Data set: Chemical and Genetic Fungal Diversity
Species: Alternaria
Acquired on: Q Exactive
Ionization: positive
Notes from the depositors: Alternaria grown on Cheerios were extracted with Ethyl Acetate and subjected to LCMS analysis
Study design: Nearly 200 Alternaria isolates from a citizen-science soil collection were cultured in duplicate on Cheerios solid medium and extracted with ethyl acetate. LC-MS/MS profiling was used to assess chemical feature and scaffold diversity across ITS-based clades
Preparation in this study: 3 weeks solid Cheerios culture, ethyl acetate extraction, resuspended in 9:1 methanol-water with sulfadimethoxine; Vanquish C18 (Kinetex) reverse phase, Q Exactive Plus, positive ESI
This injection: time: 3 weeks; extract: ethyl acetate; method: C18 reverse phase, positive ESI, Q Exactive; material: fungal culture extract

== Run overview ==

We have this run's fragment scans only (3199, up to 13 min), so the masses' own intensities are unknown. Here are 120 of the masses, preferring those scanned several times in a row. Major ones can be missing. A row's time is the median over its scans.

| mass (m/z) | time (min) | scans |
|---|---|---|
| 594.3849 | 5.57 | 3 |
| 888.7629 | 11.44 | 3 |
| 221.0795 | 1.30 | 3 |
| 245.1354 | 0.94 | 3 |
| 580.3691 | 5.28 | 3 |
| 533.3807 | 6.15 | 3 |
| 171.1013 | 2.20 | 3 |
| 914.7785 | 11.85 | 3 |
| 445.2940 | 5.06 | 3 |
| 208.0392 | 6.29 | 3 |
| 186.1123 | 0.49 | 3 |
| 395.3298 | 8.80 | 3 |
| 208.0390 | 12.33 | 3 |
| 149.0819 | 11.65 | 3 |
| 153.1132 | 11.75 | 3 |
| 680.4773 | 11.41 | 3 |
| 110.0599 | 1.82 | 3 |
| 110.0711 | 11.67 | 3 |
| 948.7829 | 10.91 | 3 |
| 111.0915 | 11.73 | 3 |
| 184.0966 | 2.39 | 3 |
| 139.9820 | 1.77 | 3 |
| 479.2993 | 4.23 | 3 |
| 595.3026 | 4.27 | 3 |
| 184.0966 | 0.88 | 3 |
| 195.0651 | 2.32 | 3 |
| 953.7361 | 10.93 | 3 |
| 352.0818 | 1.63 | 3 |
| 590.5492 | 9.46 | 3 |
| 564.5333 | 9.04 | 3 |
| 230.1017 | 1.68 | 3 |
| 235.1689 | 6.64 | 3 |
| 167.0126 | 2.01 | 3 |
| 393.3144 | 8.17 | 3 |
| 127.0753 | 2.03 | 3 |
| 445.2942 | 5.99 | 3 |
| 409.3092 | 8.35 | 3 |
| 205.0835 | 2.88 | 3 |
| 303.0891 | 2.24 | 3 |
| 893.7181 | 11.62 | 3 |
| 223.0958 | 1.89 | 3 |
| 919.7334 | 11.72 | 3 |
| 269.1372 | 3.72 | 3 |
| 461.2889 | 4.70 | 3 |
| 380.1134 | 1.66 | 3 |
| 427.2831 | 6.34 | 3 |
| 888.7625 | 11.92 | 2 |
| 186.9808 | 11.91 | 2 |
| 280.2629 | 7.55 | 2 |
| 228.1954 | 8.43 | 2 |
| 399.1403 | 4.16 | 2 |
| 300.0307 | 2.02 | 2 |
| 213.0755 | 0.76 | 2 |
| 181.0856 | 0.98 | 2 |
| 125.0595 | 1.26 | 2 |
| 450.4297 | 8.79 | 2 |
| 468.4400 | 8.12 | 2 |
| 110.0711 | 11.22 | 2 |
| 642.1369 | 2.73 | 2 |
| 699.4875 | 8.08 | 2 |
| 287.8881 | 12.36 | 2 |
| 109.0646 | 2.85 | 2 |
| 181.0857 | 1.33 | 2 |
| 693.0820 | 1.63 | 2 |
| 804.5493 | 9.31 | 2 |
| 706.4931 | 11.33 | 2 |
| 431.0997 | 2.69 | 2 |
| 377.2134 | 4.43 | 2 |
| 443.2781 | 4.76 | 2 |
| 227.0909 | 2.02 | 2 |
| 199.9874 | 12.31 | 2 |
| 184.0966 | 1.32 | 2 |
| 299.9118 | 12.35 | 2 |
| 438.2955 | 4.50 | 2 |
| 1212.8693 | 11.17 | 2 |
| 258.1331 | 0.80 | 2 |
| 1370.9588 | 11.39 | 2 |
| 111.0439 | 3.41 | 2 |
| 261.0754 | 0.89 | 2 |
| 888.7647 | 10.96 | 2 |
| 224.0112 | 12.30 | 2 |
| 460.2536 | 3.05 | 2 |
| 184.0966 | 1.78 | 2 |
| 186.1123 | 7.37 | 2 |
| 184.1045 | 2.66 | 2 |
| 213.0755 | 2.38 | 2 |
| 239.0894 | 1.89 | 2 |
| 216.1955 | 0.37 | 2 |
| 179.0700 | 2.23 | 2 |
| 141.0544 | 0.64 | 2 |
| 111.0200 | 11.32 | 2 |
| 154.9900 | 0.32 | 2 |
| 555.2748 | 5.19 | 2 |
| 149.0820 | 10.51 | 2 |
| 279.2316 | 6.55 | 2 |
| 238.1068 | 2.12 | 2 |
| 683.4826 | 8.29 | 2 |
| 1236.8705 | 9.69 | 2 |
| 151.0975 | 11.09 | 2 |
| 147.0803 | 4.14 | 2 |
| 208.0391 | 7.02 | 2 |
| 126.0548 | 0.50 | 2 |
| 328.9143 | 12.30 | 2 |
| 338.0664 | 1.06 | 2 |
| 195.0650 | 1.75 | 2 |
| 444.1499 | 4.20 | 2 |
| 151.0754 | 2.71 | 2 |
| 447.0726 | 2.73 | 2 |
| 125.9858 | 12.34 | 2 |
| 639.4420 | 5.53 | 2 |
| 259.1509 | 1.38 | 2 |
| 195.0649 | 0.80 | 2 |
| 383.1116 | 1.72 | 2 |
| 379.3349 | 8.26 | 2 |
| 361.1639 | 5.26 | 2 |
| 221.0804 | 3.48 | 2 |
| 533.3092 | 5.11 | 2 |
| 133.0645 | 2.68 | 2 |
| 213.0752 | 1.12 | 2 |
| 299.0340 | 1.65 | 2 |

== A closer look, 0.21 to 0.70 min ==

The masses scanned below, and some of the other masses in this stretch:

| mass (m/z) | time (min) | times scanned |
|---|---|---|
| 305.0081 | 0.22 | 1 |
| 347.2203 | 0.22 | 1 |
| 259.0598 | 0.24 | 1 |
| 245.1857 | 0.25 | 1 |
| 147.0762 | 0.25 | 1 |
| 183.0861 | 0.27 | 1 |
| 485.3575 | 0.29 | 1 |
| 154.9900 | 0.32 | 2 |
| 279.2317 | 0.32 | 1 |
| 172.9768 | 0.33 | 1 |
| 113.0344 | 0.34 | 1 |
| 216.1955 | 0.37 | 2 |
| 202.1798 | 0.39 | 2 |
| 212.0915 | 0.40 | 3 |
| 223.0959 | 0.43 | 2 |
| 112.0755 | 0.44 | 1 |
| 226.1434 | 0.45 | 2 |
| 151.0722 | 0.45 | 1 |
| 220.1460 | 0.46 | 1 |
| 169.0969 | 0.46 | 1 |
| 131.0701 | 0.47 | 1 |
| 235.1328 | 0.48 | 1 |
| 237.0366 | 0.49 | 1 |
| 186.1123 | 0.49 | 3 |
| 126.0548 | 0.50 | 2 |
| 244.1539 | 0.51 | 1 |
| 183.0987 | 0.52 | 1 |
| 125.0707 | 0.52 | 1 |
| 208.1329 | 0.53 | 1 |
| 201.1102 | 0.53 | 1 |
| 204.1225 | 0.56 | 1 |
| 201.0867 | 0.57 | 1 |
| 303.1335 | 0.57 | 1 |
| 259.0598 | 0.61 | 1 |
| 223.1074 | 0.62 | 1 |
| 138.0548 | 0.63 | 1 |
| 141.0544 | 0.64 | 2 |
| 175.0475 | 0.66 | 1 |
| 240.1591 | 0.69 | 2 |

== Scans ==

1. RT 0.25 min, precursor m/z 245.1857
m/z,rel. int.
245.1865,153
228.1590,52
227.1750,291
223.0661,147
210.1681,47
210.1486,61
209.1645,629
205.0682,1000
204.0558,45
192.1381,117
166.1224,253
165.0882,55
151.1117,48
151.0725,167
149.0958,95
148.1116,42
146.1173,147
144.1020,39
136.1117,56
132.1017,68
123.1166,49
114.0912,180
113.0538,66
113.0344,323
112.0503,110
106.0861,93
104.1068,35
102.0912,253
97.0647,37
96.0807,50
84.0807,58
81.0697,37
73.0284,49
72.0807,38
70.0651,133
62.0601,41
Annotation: Composition C12H25N2O3+; not identified further. This scan alone may not settle the call.
Assigned peaks:
  62.0601: C2H8NO+
  70.0651: C4H8N+
  73.0284: C3H5O2+
  84.0807: C5H10N+
  96.0807: C6H10N+
  102.0912: C5H12NO+
  106.0861: C4H12NO2+
  113.0344: C4H5N2O2+
  114.0912: C6H12NO+
  123.1166: C9H15+
  132.1017: C6H14NO2+
  136.1117: C9H14N+
  146.1173: C7H16NO2+ (C5H9NO lost)
  148.1116: C10H14N+
  149.0958: C10H13O+
  151.1117: C10H15O+
  166.1224: C10H16NO+
  192.1381: C12H18NO+ (2 H2O + NH3 lost)
  209.1645: C12H21N2O+ (2 H2O lost)
  210.1486: C12H20NO2+ (H2O + NH3 lost)
  227.1750: C12H23N2O2+ (H2O lost)
  228.1590: C12H22NO3+ (NH3 lost)
  245.1865: C12H25N2O3+ (precursor)

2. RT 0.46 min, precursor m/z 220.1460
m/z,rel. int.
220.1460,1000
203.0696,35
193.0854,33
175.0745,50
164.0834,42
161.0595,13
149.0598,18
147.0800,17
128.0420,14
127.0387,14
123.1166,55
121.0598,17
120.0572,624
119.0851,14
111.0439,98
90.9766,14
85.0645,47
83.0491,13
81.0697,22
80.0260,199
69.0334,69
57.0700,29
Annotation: Likely formula C11H22ClNO ([M+H]+, ion C11H23ClNO+).
Assigned peaks:
  57.0700: C4H9+
  69.0334: C4H5O+
  80.0260: C2H7ClN+
  85.0645: C5H9O+
  120.0572: C5H11ClN+
  123.1166: C9H15+
  164.0834: C7H15ClNO+ (C4H8 lost)
  220.1460: C11H23ClNO+ (precursor)
Structure candidates for C11H22ClNO [M+H]+, most likely first:
  CC1(C)CC(O)CC(C)(C)N1CCCl (in silico), p=17%
  none of these, p=83%

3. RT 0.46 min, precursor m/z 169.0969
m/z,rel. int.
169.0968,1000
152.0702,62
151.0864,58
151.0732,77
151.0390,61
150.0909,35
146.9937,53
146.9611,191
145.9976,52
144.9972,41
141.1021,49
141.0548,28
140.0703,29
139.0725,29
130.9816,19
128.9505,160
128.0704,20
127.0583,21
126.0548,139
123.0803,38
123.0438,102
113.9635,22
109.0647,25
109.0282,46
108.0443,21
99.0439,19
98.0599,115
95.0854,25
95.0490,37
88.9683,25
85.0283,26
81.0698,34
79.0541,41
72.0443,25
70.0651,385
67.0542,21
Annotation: Tentatively Cyclo(-Ala-Pro), CC1N=C(O)C2CCCN2C1=O (C8H12N2O2, [M+H]+).
Assigned peaks:
  67.0542: C5H7+
  70.0651: C4H8N+ (C4H5NO2 lost)
  72.0443: C3H6NO+ (C5H7NO lost)
  79.0541: C6H7+ (C2H6N2O2 lost)
  81.0698: C6H9+ (C2H4N2O2 lost)
  85.0283: C4H5O2+ (C4H8N2 lost)
  95.0490: C6H7O+ (C2H6N2O lost)
  95.0854: C7H11+ (CH2N2O2 lost)
  98.0599: C5H8NO+ (C3H5NO lost)
  99.0439: C5H7O2+ (C3H6N2 lost)
  108.0443: C6H6NO+ (C2H7NO lost)
  109.0282: C6H5O2+ (C2H8N2 lost)
  109.0647: C7H9O+ (CH4N2O lost)
  123.0438: C7H7O2+ (CH6N2 lost)
  126.0548: C6H8NO2+ (C2H5N lost)
  128.0704: C6H10NO2+ (C2H3N lost)
  140.0703: C7H10NO2+ (CH3N lost)
  141.1021: C7H13N2O+ (CO lost)
  151.0864: C8H11N2O+ (H2O lost)
  152.0702: C8H10NO2+ (NH3 lost)
  169.0968: C8H13N2O2+ (precursor)
Structure candidates for C8H12N2O2 [M+H]+, most likely first:
  Cyclo(-Ala-Pro), CC1N=C(O)C2CCCN2C1=O, p=63%
  none of these, p=37%

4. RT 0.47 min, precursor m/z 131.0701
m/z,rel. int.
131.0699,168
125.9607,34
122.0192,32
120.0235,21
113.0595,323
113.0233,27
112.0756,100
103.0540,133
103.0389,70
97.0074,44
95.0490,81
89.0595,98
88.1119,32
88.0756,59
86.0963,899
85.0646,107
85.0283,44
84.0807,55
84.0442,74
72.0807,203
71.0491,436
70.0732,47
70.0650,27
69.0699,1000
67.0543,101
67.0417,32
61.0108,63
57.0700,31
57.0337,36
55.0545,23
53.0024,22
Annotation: Precursor loses H2O to 113.0595, CH2O2 to 85.0646, C2H4O2 to 71.0491, CH2O2 + H2O to 67.0543. Low-mass fragments fit 113.0595 C6H9O2+, 103.0389 C4H7O3+, 89.0595 C4H9O2+, 85.0646 C5H9O+, 84.0442 C4H6NO+, 71.0491 C4H7O+, 69.0699 C5H9+, 67.0543 C5H7+.

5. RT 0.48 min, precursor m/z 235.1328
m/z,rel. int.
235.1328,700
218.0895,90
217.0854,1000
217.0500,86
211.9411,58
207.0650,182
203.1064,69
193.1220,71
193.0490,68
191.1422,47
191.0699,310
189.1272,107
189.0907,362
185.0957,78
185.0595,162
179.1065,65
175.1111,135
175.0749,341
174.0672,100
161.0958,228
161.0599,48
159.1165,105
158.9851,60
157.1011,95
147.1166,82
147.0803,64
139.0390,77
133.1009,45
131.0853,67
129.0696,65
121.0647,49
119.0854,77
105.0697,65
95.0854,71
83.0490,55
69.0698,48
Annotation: Composition C14H19O3+; not identified further.
Assigned peaks:
  69.0698: C5H9+
  83.0490: C5H7O+
  95.0854: C7H11+
  105.0697: C8H9+
  119.0854: C9H11+
  121.0647: C8H9O+
  129.0696: C10H9+
  131.0853: C10H11+
  133.1009: C10H13+
  139.0390: C7H7O3+ (C7H12 lost)
  147.0803: C10H11O+ (C4H8O2 lost)
  147.1166: C11H15+ (C3H4O3 lost)
  157.1011: C12H13+ (C2H6O3 lost)
  159.1165: C12H15+ (C2H4O3 lost)
  161.0599: C10H9O2+ (C4H10O lost)
  161.0958: C11H13O+ (C3H6O2 lost)
  174.0672: C11H10O2+•
  175.0749: C11H11O2+ (C3H8O lost)
  175.1111: C12H15O+ (C2H4O2 lost)
  179.1065: C11H15O2+ (C3H4O lost)
  185.0957: C13H13O+
  189.0907: C12H13O2+ (C2H6O lost)
  189.1272: C13H17O+ (CH2O2 lost)
  191.0699: C11H11O3+ (C3H8 lost)
  191.1422: C13H19O+ (CO2 lost)
  193.1220: C12H17O2+ (C2H2O lost)
  203.1064: C13H15O2+ (CH4O lost)
  235.1328: C14H19O3+ (precursor)
Structure candidates for C14H18O3 [M+H]+, most likely first:
  Phomenin B, CC=C(C)C=C(C)c1cc(OC)c(C)c(=O)o1, p=10%
  CC=C(C)C=C(C)c1oc(=O)cc(OC)c1C, p=7%
  none of these, p=83%

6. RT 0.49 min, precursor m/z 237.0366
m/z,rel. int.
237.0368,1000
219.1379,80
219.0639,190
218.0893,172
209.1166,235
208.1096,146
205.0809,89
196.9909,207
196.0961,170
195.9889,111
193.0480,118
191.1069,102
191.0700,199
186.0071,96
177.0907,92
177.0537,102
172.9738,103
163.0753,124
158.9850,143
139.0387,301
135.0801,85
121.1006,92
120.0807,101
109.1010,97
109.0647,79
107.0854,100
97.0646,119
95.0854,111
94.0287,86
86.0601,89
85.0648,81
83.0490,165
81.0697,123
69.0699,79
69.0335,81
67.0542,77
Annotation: Precursor loses CO2 to 193.0480. Low-mass fragments fit 139.0387 C7H7O3+, 109.0647 C7H9O+, 97.0646 C6H9O+, 94.0287 C5H4NO+, 86.0601 C4H8NO+, 85.0648 C5H9O+, 83.0490 C5H7O+, 81.0697 C6H9+, 69.0699 C5H9+, 69.0335 C4H5O+, 67.0542 C5H7+.

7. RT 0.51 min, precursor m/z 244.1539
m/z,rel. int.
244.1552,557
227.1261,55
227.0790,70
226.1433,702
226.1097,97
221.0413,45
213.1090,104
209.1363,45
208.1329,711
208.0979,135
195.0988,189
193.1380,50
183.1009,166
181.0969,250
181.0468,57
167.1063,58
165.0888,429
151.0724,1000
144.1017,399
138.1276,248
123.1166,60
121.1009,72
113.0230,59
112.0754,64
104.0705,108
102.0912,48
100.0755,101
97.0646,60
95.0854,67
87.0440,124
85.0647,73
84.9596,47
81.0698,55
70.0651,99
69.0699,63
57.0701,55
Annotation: Best ion formula, uncertain: C12H22NO4+.
Assigned peaks:
  57.0701: C4H9+
  69.0699: C5H9+
  70.0651: C4H8N+
  81.0698: C6H9+
  85.0647: C5H9O+
  87.0440: C4H7O2+
  95.0854: C7H11+
  97.0646: C6H9O+
  100.0755: C5H10NO+
  102.0912: C5H12NO+
  104.0705: C4H10NO2+
  112.0754: C6H10NO+
  113.0230: C5H5O3+
  121.1009: C9H13+
  123.1166: C9H15+
  138.1276: C9H16N+
  144.1017: C7H14NO2+
  167.1063: C10H15O2+ (C2H7NO2 lost)
  183.1009: C10H15O3+ (C2H7NO lost)
  208.1329: C12H18NO2+ (2 H2O lost)
  226.1433: C12H20NO3+ (H2O lost)
  244.1552: C12H22NO4+ (precursor)

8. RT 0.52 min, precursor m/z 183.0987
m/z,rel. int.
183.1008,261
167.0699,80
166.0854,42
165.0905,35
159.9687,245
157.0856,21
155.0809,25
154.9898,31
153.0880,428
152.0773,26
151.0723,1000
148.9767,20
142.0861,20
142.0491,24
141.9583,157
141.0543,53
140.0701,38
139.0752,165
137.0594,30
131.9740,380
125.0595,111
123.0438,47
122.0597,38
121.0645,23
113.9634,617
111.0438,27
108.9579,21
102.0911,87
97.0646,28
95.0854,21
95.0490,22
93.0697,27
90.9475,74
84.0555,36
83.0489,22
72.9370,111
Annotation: Best ion formula, uncertain: C6H11N6O+. May be an in-source fragment.

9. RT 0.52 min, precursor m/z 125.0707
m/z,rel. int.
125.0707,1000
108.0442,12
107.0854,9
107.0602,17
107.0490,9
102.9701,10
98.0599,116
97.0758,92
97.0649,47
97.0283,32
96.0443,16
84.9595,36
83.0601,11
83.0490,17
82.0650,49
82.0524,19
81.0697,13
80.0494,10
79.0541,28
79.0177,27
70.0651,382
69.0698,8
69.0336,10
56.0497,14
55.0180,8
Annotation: Composition C6H9N2O+; not identified further.
Assigned peaks:
  70.0651: C4H8N+ (C2HNO lost)
  79.0177: C5H3O+ (CH6N2 lost)
  82.0650: C5H8N+ (HNCO lost)
  83.0490: C5H7O+ (CH2N2 lost)
  96.0443: C5H6NO+ (CH3N lost)
  97.0758: C5H9N2+ (CO lost)
  98.0599: C5H8NO+ (HCN lost)
  107.0602: C6H7N2+ (H2O lost)
  125.0707: C6H9N2O+ (precursor)
Structure candidates for C6H8N2O [M+H]+, most likely first:
  pyrrolidine-2-carbonyl cyanide, N#CC(=O)C1CCCN1, p=7%
  6,7-dihydro-5H-pyrrolo[1,2-c]imidazol-1-ol, Oc1ncn2c1CCC2, p=3%
  none of these, p=90%

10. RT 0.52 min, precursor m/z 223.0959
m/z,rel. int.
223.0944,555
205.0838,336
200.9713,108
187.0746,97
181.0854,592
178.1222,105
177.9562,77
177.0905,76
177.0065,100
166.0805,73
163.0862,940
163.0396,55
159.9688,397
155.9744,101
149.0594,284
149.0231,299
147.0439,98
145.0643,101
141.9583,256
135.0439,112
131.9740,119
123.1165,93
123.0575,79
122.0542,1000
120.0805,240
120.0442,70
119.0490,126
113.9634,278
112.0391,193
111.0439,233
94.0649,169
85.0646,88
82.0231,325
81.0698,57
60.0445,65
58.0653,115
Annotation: Precursor loses C2H2O to 181.0854. Low-mass fragments fit 120.0805 C8H10N+, 111.0439 C6H7O2+, 94.0649 C6H8N+, 85.0646 C5H9O+, 81.0698 C6H9+, 60.0445 C2H6NO+, 58.0653 C3H8N+. Commonly read as 120.0805 (phenylalanine immonium), though other structures fit.

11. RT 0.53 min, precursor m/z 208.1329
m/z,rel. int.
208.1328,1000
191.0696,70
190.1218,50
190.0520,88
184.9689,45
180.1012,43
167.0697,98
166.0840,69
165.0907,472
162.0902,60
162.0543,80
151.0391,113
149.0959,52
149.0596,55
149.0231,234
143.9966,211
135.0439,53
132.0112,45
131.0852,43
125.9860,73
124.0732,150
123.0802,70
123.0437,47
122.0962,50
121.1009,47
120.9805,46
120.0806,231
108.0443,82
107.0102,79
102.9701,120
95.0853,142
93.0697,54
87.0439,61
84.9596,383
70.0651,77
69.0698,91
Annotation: Composition C12H18NO2+; not identified further. This scan alone may not settle the call.

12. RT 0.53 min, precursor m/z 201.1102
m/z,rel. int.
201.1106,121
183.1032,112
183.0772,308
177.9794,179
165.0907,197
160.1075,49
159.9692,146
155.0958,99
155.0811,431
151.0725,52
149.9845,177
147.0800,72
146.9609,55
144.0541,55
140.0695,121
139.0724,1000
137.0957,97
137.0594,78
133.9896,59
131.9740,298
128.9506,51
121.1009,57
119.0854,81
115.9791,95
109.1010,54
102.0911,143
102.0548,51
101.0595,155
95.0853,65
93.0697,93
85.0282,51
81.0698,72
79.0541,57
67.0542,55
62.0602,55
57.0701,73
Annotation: Composition C10H17O4+; not identified further. Much of the strong signal is not assigned to this ion.

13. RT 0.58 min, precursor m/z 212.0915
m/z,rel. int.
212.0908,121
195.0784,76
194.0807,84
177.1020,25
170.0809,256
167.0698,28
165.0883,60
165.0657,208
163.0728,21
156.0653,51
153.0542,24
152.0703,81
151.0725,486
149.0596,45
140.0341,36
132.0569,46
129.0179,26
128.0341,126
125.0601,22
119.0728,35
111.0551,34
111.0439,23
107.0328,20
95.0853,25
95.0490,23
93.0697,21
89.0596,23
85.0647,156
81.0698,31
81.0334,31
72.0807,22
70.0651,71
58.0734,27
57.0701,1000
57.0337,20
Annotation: Best ion formula, uncertain: C10H14NO4+.
Assigned peaks:
  57.0701: C4H9+
  70.0651: C4H8N+
  85.0647: C5H9O+
  128.0341: C5H6NO3+ (C5H8O lost)
  149.0596: C9H9O2+ (CH5NO2 lost)
  152.0703: C8H10NO2+ (C2H4O2 lost)
  156.0653: C7H10NO3+ (C3H4O lost)
  170.0809: C8H12NO3+ (C2H2O lost)
  194.0807: C10H12NO3+ (H2O lost)
  212.0908: C10H14NO4+ (precursor)

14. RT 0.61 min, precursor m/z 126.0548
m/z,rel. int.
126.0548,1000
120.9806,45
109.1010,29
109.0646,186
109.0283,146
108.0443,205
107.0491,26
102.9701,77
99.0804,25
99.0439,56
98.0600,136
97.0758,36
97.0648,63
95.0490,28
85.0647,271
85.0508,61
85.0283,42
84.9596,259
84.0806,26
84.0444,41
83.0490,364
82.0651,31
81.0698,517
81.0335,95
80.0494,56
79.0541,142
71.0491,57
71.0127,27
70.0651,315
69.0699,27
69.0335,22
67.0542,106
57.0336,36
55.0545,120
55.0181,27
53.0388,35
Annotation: Composition C6H8NO2+; not identified further.
Assigned peaks:
  53.0388: C4H5+ (C2H3NO2 lost)
  55.0181: C3H3O+ (C3H5NO lost)
  55.0545: C4H7+ (C2HNO2 lost)
  57.0336: C3H5O+ (C3H3NO lost)
  67.0542: C5H7+ (CHNO2 lost)
  69.0335: C4H5O+ (C2H3NO lost)
  70.0651: C4H8N+ (C2O2 lost)
  71.0127: C3H3O2+ (C3H5N lost)
  71.0491: C4H7O+ (C2HNO lost)
  80.0494: C5H6N+ (CH2O2 lost)
  81.0335: C5H5O+ (CH3NO lost)
  82.0651: C5H8N+ (CO2 lost)
  83.0490: C5H7O+ (HNCO lost)
  84.0444: C4H6NO+ (C2H2O lost)
  85.0283: C4H5O2+ (C2H3N lost)
  98.0600: C5H8NO+ (CO lost)
  99.0439: C5H7O2+ (HCN lost)
  108.0443: C6H6NO+ (H2O lost)
  109.0283: C6H5O2+ (NH3 lost)
  126.0548: C6H8NO2+ (precursor)

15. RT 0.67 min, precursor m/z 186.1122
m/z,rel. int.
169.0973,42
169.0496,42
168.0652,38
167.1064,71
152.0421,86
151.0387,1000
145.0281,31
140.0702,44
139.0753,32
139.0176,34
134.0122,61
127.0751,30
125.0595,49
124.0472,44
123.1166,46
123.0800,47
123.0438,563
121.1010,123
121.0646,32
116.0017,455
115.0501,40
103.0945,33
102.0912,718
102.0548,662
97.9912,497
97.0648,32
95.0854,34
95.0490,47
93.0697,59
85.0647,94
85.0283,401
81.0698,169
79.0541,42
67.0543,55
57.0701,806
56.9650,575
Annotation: Likely formula C9H15NO3 ([M+H]+, ion C9H16NO3+). This scan alone may not settle the call.
Assigned peaks:
  57.0701: C4H9+
  67.0543: C5H7+
  79.0541: C6H7+
  81.0698: C6H9+
  85.0283: C4H5O2+
  85.0647: C5H9O+
  93.0697: C7H9+ (C2H7NO3 lost)
  95.0490: C6H7O+ (C3H9NO2 lost)
  102.0548: C4H8NO2+ (C5H8O lost)
  102.0912: C5H12NO+ (C4H4O2 lost)
  123.0438: C7H7O2+
  123.0800: C8H11O+ (CH5NO2 lost)
  125.0595: C7H9O2+ (C2H7NO lost)
  140.0702: C7H10NO2+ (C2H6O lost)

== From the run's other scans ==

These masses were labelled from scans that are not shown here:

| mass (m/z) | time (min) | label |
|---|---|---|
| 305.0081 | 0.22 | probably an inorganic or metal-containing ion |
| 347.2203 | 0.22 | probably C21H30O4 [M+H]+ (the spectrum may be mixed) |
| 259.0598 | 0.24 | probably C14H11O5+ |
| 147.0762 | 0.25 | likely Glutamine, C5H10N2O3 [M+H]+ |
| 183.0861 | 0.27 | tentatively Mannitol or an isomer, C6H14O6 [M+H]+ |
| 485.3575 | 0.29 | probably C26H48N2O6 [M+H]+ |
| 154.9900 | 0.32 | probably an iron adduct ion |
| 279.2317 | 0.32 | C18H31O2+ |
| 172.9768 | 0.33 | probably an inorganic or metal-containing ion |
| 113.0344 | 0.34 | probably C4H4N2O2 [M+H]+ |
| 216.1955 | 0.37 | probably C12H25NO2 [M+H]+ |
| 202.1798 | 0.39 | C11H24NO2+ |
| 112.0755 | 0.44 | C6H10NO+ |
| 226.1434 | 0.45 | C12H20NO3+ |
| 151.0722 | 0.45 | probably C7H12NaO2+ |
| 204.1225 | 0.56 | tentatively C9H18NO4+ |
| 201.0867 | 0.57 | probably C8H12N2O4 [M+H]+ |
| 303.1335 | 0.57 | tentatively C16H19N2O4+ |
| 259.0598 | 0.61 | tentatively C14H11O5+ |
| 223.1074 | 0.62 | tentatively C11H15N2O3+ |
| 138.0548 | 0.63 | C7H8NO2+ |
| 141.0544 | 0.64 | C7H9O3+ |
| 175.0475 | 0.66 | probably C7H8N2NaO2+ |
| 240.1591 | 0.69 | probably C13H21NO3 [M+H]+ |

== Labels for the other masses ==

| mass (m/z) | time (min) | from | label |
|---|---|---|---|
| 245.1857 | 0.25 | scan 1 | probably C12H25N2O3+ |
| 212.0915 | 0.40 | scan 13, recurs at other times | tentatively C10H14NO4+ (perhaps background, or a peak's tail) |
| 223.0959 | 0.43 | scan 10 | no label |
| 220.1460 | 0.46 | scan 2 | probably C11H22ClNO [M+H]+ |
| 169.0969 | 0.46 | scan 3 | tentatively Cyclo(-Ala-Pro), C8H12N2O2 [M+H]+ |
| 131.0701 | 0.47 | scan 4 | no label |
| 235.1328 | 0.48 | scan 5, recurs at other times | C14H19O3+ (perhaps background, or a peak's tail) |
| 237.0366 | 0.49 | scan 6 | no label |
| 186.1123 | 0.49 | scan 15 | probably C9H15NO3 [M+H]+ |
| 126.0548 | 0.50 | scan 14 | C6H8NO2+ |
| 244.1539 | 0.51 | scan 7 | tentatively C12H22NO4+ |
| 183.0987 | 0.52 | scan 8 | tentatively C6H11N6O+ |
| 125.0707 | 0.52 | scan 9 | C6H9N2O+ |
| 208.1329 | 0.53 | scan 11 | probably C12H18NO2+ |
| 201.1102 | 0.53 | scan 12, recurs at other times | probably C10H17O4+ (the spectrum may be mixed) (perhaps background, or a peak's tail) |